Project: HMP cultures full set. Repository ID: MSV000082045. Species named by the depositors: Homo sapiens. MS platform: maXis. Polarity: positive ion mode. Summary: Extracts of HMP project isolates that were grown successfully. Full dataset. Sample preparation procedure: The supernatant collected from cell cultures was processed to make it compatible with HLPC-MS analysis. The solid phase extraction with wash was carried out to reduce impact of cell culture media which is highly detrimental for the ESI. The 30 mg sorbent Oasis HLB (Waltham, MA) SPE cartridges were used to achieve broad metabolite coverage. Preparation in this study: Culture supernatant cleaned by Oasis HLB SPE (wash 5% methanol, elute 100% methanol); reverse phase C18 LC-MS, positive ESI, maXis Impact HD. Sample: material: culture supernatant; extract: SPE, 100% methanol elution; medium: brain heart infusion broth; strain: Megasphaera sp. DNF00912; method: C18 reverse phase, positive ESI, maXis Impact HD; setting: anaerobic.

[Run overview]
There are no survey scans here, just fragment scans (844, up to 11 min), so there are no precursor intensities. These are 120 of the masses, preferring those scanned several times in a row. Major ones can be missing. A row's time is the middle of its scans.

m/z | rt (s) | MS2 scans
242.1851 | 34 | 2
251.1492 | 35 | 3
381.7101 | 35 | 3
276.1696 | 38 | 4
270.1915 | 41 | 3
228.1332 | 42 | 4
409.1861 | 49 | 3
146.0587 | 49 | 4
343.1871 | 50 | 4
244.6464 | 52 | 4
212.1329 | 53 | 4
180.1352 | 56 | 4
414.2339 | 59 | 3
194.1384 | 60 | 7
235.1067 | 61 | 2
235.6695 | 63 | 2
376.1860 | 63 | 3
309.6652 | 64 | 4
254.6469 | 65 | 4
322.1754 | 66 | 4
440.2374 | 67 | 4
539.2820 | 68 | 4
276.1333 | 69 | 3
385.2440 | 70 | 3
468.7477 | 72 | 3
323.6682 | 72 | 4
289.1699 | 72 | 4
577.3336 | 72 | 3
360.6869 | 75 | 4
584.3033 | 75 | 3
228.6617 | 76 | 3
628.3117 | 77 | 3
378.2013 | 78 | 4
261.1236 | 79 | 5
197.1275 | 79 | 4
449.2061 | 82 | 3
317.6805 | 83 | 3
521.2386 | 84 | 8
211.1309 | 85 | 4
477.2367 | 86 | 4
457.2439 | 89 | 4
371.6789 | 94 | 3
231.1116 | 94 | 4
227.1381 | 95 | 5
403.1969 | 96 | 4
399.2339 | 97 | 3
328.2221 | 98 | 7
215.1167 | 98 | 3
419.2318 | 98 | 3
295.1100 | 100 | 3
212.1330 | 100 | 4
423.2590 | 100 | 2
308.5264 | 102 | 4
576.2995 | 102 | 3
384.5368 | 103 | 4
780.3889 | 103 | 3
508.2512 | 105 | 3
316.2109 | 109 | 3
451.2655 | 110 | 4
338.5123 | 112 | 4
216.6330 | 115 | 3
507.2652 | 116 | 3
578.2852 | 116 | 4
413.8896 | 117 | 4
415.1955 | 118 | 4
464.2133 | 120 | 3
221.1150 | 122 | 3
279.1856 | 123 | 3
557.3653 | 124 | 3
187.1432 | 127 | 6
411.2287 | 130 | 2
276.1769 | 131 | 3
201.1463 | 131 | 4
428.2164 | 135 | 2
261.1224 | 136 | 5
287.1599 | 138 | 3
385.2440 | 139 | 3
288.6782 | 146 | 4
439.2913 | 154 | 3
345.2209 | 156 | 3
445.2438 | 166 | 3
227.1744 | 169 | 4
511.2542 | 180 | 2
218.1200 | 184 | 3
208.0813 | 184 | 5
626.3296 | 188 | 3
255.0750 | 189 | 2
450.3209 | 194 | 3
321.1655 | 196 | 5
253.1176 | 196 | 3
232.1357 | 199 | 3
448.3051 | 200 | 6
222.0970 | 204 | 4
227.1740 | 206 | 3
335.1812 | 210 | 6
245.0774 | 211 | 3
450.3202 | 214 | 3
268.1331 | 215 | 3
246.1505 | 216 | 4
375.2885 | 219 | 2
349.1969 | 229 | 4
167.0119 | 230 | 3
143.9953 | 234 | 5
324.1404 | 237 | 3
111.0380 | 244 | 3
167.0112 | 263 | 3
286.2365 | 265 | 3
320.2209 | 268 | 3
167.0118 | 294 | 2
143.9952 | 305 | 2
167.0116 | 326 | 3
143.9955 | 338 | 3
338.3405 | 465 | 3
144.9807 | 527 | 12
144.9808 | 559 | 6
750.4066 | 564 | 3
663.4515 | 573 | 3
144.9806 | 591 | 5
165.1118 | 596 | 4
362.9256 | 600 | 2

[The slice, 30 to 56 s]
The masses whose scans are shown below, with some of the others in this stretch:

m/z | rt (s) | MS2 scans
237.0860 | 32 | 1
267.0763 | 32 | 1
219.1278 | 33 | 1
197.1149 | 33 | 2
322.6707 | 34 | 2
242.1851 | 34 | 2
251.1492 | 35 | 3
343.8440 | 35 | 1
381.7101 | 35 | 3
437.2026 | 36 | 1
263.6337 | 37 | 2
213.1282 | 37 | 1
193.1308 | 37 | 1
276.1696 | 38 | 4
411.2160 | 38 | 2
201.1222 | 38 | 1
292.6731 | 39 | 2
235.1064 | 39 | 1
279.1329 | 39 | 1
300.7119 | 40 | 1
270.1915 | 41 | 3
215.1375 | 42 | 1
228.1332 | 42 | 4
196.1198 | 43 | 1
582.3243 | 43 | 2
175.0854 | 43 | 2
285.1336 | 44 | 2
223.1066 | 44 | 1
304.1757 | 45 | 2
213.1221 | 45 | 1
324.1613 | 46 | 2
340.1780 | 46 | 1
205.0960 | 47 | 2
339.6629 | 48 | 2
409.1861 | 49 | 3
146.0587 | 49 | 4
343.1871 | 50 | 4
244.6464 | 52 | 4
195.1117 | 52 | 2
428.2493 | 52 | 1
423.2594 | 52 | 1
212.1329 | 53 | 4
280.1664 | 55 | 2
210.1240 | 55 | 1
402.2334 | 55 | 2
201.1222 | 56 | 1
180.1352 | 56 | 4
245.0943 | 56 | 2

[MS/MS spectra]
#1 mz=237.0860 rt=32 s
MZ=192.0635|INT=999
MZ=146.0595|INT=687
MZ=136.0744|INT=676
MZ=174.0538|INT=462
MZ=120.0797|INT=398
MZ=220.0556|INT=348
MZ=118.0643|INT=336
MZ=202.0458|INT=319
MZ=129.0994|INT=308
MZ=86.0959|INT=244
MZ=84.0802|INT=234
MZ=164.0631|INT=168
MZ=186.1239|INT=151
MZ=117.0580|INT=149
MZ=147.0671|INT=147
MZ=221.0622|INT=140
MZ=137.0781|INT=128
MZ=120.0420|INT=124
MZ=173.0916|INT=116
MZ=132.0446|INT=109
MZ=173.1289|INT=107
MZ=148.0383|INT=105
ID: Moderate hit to Formylkynurenine, NC(CC(=O)c1ccccc1NC=O)C(=O)O; C11H12N2O4 as [M+H]+. The formula is firmer than the structure.
Fragment ions: m/z 192.0635 C10H10NO3+ (CH3NO lost); m/z 174.0538 C10H8NO2+ (CH5NO2 lost); m/z 148.0383 C8H6NO2+ (C3H7NO2 lost); m/z 146.0595 C9H8NO+ (C2H5NO3 lost); m/z 136.0744 C8H10NO+; m/z 132.0446 C8H6NO+; m/z 118.0643 C8H8N+; m/z 84.0802 C5H10N+

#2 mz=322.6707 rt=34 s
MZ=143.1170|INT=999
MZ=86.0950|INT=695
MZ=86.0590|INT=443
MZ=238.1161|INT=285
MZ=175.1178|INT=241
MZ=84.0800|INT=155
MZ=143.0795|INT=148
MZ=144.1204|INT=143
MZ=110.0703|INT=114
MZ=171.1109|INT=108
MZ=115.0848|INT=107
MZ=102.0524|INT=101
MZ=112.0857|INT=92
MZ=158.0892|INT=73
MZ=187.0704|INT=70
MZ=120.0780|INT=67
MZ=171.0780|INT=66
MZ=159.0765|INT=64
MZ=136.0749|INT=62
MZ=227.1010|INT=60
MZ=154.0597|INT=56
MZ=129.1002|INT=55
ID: Low-mass fragments fit 86.0950 C5H12N+, 86.0590 C4H8NO+, 84.0800 C5H10N+. Often a marker: 86.0950 (leucine or isoleucine immonium), 84.0800 (lysine or pipecolate immonium); isomers are possible. Formula: undetermined. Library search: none.

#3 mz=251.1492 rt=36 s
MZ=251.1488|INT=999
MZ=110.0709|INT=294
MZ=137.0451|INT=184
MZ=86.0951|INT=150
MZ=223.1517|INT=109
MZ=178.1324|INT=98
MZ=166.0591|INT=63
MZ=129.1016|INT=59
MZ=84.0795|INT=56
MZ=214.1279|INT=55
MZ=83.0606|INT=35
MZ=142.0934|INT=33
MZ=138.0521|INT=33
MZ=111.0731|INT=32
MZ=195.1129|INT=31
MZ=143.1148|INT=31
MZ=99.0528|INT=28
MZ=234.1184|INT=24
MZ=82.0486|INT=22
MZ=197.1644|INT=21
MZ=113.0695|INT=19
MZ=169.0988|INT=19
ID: C12H19N4O2+; most likely C12H18N4O2 as [M+H]+. No structure assigned.
Fragment ions: m/z 251.1488 precursor; m/z 195.1129 C10H15N2O2+ (C2H4N2 lost); m/z 178.1324 C10H16N3+ (C2H3NO2 lost); m/z 138.0521 C5H6N4O+•; m/z 137.0451 C5H5N4O+; m/z 129.1016 C6H13N2O+; m/z 113.0695 C5H9N2O+; m/z 110.0709 C5H8N3+; m/z 86.0951 C5H12N+; m/z 84.0795 C5H10N+; m/z 83.0606 C4H7N2+
Candidates, with the chance of each: 0.19 Cyclo(histidyl-leucyl), CC(C)CC1NC(=O)C(Cc2cnc[nH]2)NC1=O as [M+H]+; 0.08 Histidinyl-Leucine, CC(C)CC(NC(=O)C(N)Cc1c[nH]cn1)C(=O)O as [M+H-H2O]+; 0.73 not listed

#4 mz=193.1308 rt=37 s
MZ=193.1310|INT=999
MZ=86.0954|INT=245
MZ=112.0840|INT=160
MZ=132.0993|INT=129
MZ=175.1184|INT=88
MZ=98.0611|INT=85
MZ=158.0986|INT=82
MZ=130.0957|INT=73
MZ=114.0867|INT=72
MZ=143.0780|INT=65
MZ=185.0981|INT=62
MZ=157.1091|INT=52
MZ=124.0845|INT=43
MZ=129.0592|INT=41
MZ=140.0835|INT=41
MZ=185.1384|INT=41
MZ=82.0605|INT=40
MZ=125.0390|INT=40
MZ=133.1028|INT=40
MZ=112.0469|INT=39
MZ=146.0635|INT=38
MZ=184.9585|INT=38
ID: Neutral losses: 2 H2O to 157.1091. Low-mass fragments fit 86.0954 C5H12N+. Often a marker: 86.0954 (leucine or isoleucine immonium); isomers are possible. Formula: undetermined. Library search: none.

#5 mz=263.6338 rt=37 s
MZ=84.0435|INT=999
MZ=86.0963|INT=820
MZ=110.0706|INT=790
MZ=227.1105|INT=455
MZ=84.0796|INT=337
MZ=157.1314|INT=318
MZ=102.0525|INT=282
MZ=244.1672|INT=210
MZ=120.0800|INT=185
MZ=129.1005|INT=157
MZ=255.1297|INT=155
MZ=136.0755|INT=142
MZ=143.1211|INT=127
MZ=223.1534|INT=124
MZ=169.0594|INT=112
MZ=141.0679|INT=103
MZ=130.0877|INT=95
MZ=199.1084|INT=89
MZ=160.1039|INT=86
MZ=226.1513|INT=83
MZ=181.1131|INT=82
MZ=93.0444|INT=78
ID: Formula: undetermined. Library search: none.

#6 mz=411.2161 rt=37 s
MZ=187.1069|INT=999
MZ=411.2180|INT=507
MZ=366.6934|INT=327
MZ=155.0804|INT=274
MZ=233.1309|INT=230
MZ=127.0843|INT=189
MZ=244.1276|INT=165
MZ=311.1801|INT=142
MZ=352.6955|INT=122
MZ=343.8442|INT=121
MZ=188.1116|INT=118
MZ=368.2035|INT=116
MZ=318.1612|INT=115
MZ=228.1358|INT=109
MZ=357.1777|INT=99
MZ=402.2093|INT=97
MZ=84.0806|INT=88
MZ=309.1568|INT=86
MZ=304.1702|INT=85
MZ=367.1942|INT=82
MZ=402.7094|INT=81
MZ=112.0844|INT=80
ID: Low-mass fragments fit 84.0806 C5H10N+. Formula: undetermined. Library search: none.

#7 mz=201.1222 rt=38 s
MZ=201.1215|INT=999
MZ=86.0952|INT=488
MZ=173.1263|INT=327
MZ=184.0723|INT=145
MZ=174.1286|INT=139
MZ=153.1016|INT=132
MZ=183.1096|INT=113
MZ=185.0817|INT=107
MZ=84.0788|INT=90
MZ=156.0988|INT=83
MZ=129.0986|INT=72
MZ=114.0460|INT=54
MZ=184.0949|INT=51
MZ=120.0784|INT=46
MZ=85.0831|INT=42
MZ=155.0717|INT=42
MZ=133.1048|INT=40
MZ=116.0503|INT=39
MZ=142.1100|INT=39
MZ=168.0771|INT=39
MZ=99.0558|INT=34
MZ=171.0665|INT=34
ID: Composition C9H17N2O3+; not identified further. This scan alone may not settle the call.

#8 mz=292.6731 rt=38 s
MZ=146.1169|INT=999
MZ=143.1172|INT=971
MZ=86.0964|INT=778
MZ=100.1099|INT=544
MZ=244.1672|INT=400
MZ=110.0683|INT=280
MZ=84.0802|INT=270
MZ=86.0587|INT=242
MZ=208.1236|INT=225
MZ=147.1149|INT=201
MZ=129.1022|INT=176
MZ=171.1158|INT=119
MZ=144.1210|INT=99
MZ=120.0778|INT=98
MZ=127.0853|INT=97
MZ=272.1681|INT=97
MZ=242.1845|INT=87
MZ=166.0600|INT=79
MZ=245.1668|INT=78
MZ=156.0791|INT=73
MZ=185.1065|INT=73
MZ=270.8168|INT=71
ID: Low-mass fragments fit 86.0964 C5H12N+, 86.0587 C4H8NO+, 84.0802 C5H10N+. Often a marker: 86.0964 (leucine or isoleucine immonium), 84.0802 (lysine or pipecolate immonium); isomers are possible. Formula: undetermined. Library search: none.

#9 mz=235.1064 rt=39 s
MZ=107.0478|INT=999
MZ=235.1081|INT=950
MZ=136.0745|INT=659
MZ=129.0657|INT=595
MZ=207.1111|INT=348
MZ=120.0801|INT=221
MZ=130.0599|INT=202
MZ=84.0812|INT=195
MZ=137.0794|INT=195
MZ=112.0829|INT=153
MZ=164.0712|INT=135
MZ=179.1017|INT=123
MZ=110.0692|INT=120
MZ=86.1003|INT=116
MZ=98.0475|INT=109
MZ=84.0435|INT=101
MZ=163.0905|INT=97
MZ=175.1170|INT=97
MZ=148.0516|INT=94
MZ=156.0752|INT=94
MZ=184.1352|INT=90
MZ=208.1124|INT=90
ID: Tentative composition C12H15N2O3+.
Fragment ions: m/z 235.1081 precursor; m/z 207.1111 C11H15N2O2+ (CO lost); m/z 164.0712 C9H10NO2+ (C3H5NO lost); m/z 136.0745 C8H10NO+ (C4H5NO2 lost); m/z 129.0657 C5H9N2O2+; m/z 107.0478 C7H7O+; m/z 84.0812 C5H10N+; m/z 84.0435 C4H6NO+
Candidates for C12H14N2O3 [M+H]+, with the chance of each: 0.14 cyclo(L-Tyr-Ala), CC1NC(=O)C(Cc2ccc(O)cc2)NC1=O; 0.86 not listed

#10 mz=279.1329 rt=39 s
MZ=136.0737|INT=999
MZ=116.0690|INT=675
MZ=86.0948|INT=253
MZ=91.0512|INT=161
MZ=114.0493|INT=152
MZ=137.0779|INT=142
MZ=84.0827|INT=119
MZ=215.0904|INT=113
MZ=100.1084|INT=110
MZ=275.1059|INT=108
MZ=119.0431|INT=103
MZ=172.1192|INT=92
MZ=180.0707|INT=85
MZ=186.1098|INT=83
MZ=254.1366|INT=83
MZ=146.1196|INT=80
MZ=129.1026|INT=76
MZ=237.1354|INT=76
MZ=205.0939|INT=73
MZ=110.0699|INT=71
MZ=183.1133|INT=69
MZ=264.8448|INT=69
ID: Likely tyrosyl-proline, NC(Cc1ccc(O)cc1)C(=O)N1CCCC1C(=O)O or a close isomer (C14H18N2O4, [M+H]+). Likely class: Carboxylic acids and derivatives.
Fragment ions: m/z 183.1133 C9H15N2O2+ (C5H4O2 lost); m/z 129.1026 C6H13N2O+; m/z 116.0690 C5H10NO2+
Candidates for C14H18N2O4 [M+H]+, with the chance of each: 0.32 tyrosyl-proline, NC(Cc1ccc(O)cc1)C(=O)N1CCCC1C(=O)O; 0.68 not listed

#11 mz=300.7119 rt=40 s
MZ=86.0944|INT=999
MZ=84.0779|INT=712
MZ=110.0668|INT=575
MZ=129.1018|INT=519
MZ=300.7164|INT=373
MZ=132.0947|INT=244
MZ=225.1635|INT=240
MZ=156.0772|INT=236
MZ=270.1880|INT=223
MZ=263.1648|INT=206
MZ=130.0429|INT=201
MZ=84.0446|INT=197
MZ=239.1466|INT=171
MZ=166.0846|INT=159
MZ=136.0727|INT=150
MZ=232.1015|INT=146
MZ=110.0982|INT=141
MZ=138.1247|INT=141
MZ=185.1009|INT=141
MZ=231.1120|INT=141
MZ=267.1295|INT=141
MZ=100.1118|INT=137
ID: Low-mass fragments fit 100.1118 C6H14N+, 84.0446 C4H6NO+. Often a marker: 84.0446 (glutamate or glutamine fragment); isomers are possible. Formula: undetermined. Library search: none.

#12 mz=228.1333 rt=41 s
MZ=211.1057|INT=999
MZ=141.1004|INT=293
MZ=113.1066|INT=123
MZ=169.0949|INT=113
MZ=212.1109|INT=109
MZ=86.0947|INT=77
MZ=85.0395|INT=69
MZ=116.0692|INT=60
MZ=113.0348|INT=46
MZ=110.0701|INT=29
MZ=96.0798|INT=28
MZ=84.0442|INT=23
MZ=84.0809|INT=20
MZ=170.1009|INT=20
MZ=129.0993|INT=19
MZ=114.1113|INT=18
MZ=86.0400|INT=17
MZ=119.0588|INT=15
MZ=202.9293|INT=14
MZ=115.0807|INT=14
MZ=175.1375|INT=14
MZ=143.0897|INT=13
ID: C10H18N3O3+; most likely C10H17N3O3 as [M+H]+. No structure assigned.
Fragment ions: m/z 211.1057 C10H15N2O3+ (NH3 lost); m/z 116.0692 C5H10NO2+; m/z 113.1066 C6H13N2+; m/z 113.0348 C4H5N2O2+; m/z 85.0395 C3H5N2O+
Candidates for C10H17N3O3 [M+H]+, with the chance of each: 0.39 Cordycedipeptide A, CCC(C)C1NC(=O)C(CC(N)=O)NC1=O; 0.20 CC(C)CC1NC(=O)C(CC(N)=O)NC1=O; 0.41 not listed

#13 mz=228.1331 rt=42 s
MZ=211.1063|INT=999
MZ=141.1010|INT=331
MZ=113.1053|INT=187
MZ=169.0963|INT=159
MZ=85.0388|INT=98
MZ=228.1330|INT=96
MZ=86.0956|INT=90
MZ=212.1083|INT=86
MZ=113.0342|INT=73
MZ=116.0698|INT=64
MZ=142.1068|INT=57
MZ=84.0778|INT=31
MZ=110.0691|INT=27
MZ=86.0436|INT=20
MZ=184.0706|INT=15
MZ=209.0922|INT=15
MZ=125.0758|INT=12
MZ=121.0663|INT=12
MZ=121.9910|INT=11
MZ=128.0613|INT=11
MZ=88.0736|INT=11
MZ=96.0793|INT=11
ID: C10H18N3O3+; most likely C10H17N3O3 as [M+H]+. No structure assigned. Likely class: Carboxylic acids and derivatives.
Fragment ions: m/z 228.1330 precursor; m/z 211.1063 C10H15N2O3+ (NH3 lost); m/z 169.0963 C8H13N2O2+ (C2H5NO lost); m/z 141.1010 C7H13N2O+ (C3H5NO2 lost); m/z 116.0698 C5H10NO2+; m/z 113.0342 C4H5N2O2+; m/z 86.0956 C5H12N+; m/z 85.0388 C3H5N2O+
Candidates for C10H17N3O3 [M+H]+, with the chance of each: 0.39 Cordycedipeptide A, CCC(C)C1NC(=O)C(CC(N)=O)NC1=O; 0.20 CC(C)CC1NC(=O)C(CC(N)=O)NC1=O; 0.41 not listed

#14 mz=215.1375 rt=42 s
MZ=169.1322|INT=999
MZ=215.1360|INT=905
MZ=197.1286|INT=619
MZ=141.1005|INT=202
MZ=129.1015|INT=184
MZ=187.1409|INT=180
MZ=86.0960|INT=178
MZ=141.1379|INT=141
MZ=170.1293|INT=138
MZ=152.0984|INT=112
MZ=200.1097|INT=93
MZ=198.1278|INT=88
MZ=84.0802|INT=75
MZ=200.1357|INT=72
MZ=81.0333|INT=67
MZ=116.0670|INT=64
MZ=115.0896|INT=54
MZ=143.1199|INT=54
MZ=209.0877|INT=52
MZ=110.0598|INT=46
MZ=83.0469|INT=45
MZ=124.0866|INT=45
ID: Neutral losses: CH2O2 to 169.1322, C2H2O3 to 141.1379. Candidate ion formulas, none certain: C10H19N2O3+ 0.82. If right, neutral C10H18N2O3, [M+H]+. Under C10H19N2O3+: fragments: 197.1286 C10H17N2O2+, 169.1322 C9H17N2O+, 141.1379 C8H17N2+, 129.1015 C6H13N2O+, 110.0598 C6H8NO+, 86.0960 C5H12N+, 84.0802 C5H10N+, 81.0333 C5H5O+. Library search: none.

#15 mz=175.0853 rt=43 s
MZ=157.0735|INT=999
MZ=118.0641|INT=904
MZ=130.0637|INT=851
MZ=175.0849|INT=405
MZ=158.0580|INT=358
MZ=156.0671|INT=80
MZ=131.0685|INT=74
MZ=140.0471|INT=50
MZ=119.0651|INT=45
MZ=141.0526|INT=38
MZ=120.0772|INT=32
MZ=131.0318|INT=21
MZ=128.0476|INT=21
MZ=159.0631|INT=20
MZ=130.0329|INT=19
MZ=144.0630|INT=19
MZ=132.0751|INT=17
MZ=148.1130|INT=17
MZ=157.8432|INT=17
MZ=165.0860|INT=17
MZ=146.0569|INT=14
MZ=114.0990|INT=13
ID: C10H11N2O+; most likely C10H10N2O as [M+H]+. No structure assigned. This scan alone may not settle the call.
Fragment ions: m/z 175.0849 precursor; m/z 130.0637 C9H8N+ (CH3NO lost); m/z 118.0641 C8H8N+ (C2H3NO lost)
Candidates for C10H10N2O [M+H]+, with the chance of each: 0.28 2-amino-1-(1H-indol-3-yl)ethanone, NCC(=O)c1c[nH]c2ccccc12; 0.72 not listed

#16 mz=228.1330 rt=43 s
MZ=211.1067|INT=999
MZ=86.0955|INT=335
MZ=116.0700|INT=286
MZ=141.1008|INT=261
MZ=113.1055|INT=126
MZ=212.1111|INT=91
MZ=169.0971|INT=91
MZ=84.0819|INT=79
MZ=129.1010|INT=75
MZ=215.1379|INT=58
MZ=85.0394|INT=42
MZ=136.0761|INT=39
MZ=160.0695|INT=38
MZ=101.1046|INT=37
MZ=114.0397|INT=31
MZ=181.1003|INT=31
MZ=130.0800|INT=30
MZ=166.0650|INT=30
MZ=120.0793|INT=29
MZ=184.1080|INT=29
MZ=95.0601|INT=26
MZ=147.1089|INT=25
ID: C10H18N3O3+; most likely C10H17N3O3 as [M+H]+. No structure assigned. This scan alone may not settle the call.
Fragment ions: m/z 211.1067 C10H15N2O3+ (NH3 lost); m/z 169.0971 C8H13N2O2+ (C2H5NO lost); m/z 141.1008 C7H13N2O+ (C3H5NO2 lost); m/z 129.1010 C6H13N2O+ (C4H5NO2 lost); m/z 116.0700 C5H10NO2+; m/z 86.0955 C5H12N+; m/z 85.0394 C3H5N2O+
Candidates for C10H17N3O3 [M+H]+, with the chance of each: 0.25 CC(C)CC1NC(=O)C(CC(N)=O)NC1=O; 0.10 Cordycedipeptide A, CCC(C)C1NC(=O)C(CC(N)=O)NC1=O; 0.65 not listed

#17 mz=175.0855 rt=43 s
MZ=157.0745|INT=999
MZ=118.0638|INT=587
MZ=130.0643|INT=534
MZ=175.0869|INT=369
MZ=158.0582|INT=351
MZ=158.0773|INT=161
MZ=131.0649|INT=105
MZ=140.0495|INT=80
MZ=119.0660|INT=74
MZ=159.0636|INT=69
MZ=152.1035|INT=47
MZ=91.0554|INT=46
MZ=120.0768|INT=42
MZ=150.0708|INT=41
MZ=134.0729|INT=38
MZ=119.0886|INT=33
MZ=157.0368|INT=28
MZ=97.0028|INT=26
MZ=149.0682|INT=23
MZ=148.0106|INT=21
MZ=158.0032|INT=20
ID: C10H11N2O+; most likely C10H10N2O as [M+H]+. No structure assigned. This scan alone may not settle the call.
Fragment ions: m/z 175.0869 precursor; m/z 157.0745 C10H9N2+ (H2O lost); m/z 140.0495 C10H6N+ (H2O + NH3 lost); m/z 130.0643 C9H8N+ (CH3NO lost); m/z 118.0638 C8H8N+ (C2H3NO lost)
Candidates for C10H10N2O [M+H]+, with the chance of each: 0.31 2-amino-1-(1H-indol-3-yl)ethanone, NCC(=O)c1c[nH]c2ccccc12; 0.69 not listed

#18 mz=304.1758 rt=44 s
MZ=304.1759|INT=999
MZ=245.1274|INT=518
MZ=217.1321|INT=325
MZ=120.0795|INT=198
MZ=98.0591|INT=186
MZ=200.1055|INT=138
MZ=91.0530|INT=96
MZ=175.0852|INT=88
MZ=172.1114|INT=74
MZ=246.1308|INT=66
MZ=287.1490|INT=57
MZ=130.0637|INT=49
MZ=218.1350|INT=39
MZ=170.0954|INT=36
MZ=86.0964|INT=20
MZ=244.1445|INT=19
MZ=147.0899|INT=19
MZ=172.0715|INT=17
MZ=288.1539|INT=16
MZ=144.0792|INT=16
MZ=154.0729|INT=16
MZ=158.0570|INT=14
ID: Likely N=C(N)NCCCC1NC(=O)C(Cc2ccccc2)NC1=O or a close isomer (C15H21N5O2, [M+H]+).
Fragment ions: m/z 304.1759 precursor; m/z 287.1490 C15H19N4O2+ (NH3 lost); m/z 245.1274 C14H17N2O2+ (CH5N3 lost); m/z 217.1321 C13H17N2O+ (C2H5N3O lost); m/z 200.1055 C13H14NO+; m/z 175.0852 C10H11N2O+; m/z 172.1114 C12H14N+; m/z 170.0954 C12H12N+; m/z 130.0637 C9H8N+; m/z 98.0591 C5H8NO+; m/z 91.0530 C7H7+

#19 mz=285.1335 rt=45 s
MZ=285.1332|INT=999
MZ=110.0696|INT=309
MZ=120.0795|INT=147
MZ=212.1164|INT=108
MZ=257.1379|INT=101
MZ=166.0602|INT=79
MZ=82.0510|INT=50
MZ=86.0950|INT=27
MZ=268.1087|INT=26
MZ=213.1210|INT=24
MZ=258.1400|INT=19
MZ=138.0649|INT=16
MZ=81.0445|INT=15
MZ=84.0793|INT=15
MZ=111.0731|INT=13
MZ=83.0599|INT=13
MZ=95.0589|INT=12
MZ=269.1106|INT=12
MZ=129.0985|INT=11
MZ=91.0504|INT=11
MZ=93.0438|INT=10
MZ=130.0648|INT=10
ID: Composition C15H17N4O2+; not identified further.
Fragment ions: m/z 285.1332 precursor; m/z 268.1087 C15H14N3O2+ (NH3 lost); m/z 257.1379 C14H17N4O+ (CO lost); m/z 212.1164 C13H14N3+ (C2H3NO2 lost); m/z 166.0602 C7H8N3O2+; m/z 138.0649 C6H8N3O+; m/z 86.0950 C5H12N+; m/z 84.0793 C5H10N+; m/z 83.0599 C4H7N2+; m/z 81.0445 C4H5N2+
Candidates, with the chance of each: 0.49 CYCLO(-HIS-PHE), O=C1NC(Cc2cnc[nH]2)C(=O)NC1Cc1ccccc1 as [M+H]+; 0.14 Phe-his, NC(Cc1ccccc1)C(=O)NC(Cc1cnc[nH]1)C(=O)O as [M+H-H2O]+; 0.37 not listed

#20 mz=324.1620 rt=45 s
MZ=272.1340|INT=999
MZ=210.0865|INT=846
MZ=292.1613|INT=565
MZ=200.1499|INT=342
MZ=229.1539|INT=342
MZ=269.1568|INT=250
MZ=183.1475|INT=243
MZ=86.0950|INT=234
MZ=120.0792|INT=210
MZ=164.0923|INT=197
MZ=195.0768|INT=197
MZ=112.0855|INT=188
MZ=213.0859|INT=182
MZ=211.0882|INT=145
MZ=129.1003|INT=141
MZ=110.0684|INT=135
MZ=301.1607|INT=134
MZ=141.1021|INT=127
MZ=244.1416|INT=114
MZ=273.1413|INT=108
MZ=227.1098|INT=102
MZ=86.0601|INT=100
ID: Tentative composition C20H22NO3+. This scan alone may not settle the call. Some main peaks are unassigned, so the spectrum may be mixed.

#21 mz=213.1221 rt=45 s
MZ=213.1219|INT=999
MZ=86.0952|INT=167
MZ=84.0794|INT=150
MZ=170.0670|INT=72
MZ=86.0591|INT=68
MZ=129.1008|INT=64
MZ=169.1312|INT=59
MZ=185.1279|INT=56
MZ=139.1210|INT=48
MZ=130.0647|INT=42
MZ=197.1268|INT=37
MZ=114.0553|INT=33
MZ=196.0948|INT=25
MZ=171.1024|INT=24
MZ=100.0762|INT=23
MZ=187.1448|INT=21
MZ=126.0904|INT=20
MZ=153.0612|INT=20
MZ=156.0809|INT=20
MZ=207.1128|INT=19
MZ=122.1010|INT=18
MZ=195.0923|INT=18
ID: C10H17N2O3+; most likely C10H16N2O3 as [M+H]+. No structure assigned. This scan alone may not settle the call.
Fragment ions: m/z 213.1219 precursor; m/z 196.0948 C10H14NO3+ (NH3 lost); m/z 185.1279 C9H17N2O2+ (CO lost); m/z 171.1024 C9H15O3+ (CH2N2 lost); m/z 170.0670 C7H10N2O3+•; m/z 130.0647 C9H8N+; m/z 129.1008 C6H13N2O+ (C4H4O2 lost); m/z 126.0904 C7H12NO+ (C3H5NO2 lost); m/z 114.0553 C5H8NO2+ (C5H9NO lost); m/z 100.0762 C5H10NO+; m/z 86.0952 C5H12N+; m/z 86.0591 C4H8NO+; m/z 84.0794 C5H10N+

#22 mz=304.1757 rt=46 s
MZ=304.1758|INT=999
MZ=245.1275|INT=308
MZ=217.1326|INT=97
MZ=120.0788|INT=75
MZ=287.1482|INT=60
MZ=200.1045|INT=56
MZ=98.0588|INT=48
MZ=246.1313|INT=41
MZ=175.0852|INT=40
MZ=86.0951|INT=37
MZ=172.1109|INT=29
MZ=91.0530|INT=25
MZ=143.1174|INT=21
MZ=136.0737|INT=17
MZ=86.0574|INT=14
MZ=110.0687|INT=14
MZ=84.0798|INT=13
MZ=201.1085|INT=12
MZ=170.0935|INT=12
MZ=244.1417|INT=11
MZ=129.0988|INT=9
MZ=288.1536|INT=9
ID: Likely N=C(N)NCCCC1NC(=O)C(Cc2ccccc2)NC1=O or a close isomer (C15H21N5O2, [M+H]+).
Fragment ions: m/z 304.1758 precursor; m/z 287.1482 C15H19N4O2+ (NH3 lost); m/z 245.1275 C14H17N2O2+ (CH5N3 lost); m/z 217.1326 C13H17N2O+ (C2H5N3O lost); m/z 200.1045 C11H12N4+•; m/z 175.0852 C10H11N2O+; m/z 172.1109 C12H14N+; m/z 143.1174 C7H15N2O+; m/z 98.0588 C5H8NO+; m/z 91.0530 C7H7+; m/z 86.0951 C5H12N+; m/z 84.0798 C5H10N+

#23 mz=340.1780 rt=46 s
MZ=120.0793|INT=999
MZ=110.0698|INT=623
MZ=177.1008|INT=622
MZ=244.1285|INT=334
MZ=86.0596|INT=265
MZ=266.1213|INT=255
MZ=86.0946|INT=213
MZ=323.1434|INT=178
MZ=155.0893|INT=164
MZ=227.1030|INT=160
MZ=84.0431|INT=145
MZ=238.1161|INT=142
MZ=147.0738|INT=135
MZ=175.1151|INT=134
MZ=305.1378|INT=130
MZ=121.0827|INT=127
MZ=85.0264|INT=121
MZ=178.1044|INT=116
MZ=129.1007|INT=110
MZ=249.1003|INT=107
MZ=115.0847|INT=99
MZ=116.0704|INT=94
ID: [M+H]+ of C18H21N5O2; best candidate, uncertain: Alogliptin, Cn1c(=O)cc(N2CCCC(N)C2)n(Cc2ccccc2C#N)c1=O. This scan alone may not settle the call.
Fragment ions: m/z 305.1378 C18H17N4O+ (H2O + NH3 lost); m/z 227.1030 C13H13N3O+•; m/z 177.1008 C10H13N2O+; m/z 116.0704 C5H10NO2+; m/z 110.0698 C5H8N3+; m/z 86.0596 C4H8NO+
Candidates for C18H21N5O2 [M+H]+, with the chance of each: 0.55 Alogliptin, Cn1c(=O)cc(N2CCCC(N)C2)n(Cc2ccccc2C#N)c1=O; 0.45 not listed

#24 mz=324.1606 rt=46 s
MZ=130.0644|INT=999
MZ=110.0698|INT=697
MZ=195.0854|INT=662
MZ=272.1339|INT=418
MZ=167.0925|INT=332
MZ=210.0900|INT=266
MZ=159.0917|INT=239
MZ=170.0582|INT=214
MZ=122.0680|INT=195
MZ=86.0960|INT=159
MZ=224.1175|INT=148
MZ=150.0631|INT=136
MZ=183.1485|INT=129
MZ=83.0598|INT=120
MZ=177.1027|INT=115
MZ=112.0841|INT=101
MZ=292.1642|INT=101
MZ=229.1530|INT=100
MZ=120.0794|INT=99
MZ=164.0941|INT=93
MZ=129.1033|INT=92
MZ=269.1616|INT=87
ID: Tentative composition C20H22NO3+. This scan alone may not settle the call.

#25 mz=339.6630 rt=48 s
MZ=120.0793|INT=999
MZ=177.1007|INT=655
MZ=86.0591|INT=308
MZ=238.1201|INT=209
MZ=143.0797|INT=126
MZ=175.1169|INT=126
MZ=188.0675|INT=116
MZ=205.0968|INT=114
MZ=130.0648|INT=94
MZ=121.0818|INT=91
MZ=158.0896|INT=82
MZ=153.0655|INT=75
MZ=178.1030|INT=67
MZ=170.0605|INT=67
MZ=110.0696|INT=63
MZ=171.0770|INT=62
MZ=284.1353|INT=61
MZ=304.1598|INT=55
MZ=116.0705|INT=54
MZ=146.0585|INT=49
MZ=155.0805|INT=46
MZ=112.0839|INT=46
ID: Low-mass fragments fit 130.0648 C9H8N+, 116.0705 C5H10NO2+, 86.0591 C4H8NO+. Formula: undetermined. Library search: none.

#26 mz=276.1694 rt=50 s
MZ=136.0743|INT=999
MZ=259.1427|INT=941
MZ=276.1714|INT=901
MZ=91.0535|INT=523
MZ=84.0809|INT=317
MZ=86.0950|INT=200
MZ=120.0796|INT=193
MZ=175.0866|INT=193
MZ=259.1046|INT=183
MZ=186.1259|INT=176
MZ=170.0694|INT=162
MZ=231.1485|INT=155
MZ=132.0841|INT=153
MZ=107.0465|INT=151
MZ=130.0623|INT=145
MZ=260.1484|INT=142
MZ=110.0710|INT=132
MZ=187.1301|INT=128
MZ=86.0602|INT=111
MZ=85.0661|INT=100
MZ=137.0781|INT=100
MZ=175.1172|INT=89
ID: Tentative composition C15H22N3O2+.
Fragment ions: m/z 276.1714 precursor; m/z 259.1427 C15H19N2O2+ (NH3 lost); m/z 231.1485 C14H19N2O+ (CH3NO lost); m/z 186.1259 C13H16N+ (C2H6N2O2 lost); m/z 175.0866 C10H11N2O+; m/z 136.0743 C8H10NO+; m/z 110.0710 C5H8N3+; m/z 107.0465 C5H5N3+•; m/z 91.0535 C7H7+; m/z 86.0950 C5H12N+; m/z 86.0602 C4H8NO+; m/z 84.0809 C5H10N+

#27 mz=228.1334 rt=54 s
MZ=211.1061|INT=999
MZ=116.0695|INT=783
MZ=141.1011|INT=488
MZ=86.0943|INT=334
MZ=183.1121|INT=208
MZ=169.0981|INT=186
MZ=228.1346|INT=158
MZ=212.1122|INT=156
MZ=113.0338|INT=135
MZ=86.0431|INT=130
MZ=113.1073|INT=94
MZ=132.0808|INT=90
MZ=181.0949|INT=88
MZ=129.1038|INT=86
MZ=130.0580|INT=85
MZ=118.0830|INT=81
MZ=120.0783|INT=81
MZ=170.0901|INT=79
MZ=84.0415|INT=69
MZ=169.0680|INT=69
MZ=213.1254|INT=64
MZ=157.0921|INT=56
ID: Composition C10H18N3O3+; not identified further. This scan alone may not settle the call.
Fragment ions: m/z 228.1346 precursor; m/z 211.1061 C10H15N2O3+ (NH3 lost); m/z 183.1121 C9H15N2O2+ (CH3NO lost); m/z 141.1011 C7H13N2O+ (C3H5NO2 lost); m/z 132.0808 C9H10N+; m/z 116.0695 C5H10NO2+; m/z 113.1073 C6H13N2+; m/z 113.0338 C4H5N2O2+
Candidates for C10H17N3O3 [M+H]+, with the chance of each: 0.16 CC(C)CC1NC(=O)C(CC(N)=O)NC1=O; 0.13 Cordycedipeptide A, CCC(C)C1NC(=O)C(CC(N)=O)NC1=O; 0.71 not listed

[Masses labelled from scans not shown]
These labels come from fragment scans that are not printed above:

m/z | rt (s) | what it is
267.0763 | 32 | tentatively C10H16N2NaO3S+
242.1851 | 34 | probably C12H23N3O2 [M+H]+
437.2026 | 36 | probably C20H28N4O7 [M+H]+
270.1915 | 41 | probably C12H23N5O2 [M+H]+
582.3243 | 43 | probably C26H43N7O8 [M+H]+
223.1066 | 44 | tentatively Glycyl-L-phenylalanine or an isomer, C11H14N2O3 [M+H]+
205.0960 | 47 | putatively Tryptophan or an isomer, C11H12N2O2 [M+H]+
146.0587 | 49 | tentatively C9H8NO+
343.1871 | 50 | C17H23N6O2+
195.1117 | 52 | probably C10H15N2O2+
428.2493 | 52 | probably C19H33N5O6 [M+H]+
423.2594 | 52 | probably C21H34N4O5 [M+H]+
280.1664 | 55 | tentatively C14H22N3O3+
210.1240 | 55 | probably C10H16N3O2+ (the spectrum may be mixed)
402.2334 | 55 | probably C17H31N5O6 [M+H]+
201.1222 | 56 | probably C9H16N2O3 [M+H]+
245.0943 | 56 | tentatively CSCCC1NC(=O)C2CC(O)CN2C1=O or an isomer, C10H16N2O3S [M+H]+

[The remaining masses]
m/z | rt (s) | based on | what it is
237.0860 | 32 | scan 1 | tentatively Formylkynurenine or an isomer, C11H12N2O4 [M+H]+
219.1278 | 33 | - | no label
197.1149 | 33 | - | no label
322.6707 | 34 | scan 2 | no label
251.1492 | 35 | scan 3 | probably C12H18N4O2 [M+H]+
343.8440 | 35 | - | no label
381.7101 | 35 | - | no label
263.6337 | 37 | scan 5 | no label
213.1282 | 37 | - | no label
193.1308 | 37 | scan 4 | no label
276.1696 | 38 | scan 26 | tentatively C15H22N3O2+
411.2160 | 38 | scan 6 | no label
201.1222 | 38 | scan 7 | probably C9H17N2O3+
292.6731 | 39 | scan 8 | no label
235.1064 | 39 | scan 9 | tentatively C12H15N2O3+
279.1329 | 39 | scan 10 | likely tyrosyl-proline or an isomer, C14H18N2O4 [M+H]+
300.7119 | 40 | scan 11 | no label
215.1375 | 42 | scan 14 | no label
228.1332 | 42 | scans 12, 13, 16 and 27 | probably C10H17N3O3 [M+H]+
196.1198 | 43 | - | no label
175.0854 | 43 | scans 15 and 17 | probably C10H10N2O [M+H]+
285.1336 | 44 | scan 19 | C15H17N4O2+
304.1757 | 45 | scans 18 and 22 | likely N=C(N)NCCCC1NC(=O)C(Cc2ccccc2)NC1=O or an isomer, C15H21N5O2 [M+H]+
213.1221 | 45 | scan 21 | probably C10H16N2O3 [M+H]+
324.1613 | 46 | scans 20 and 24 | tentatively C20H22NO3+ (the spectrum may be mixed)
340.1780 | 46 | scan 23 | tentatively Alogliptin, C18H21N5O2 [M+H]+
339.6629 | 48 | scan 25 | no label
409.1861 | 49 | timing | probably [2M+H]+ of the molecule that gives 205.0960 (putatively Tryptophan or an isomer)
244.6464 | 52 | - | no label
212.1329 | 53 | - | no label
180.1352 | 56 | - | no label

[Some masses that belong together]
- At 47 s, 2 masses probably come from one molecule, putatively Tryptophan or an isomer (C11H12N2O2): 205.0960 [M+H]+ and 409.1861 [2M+H]+.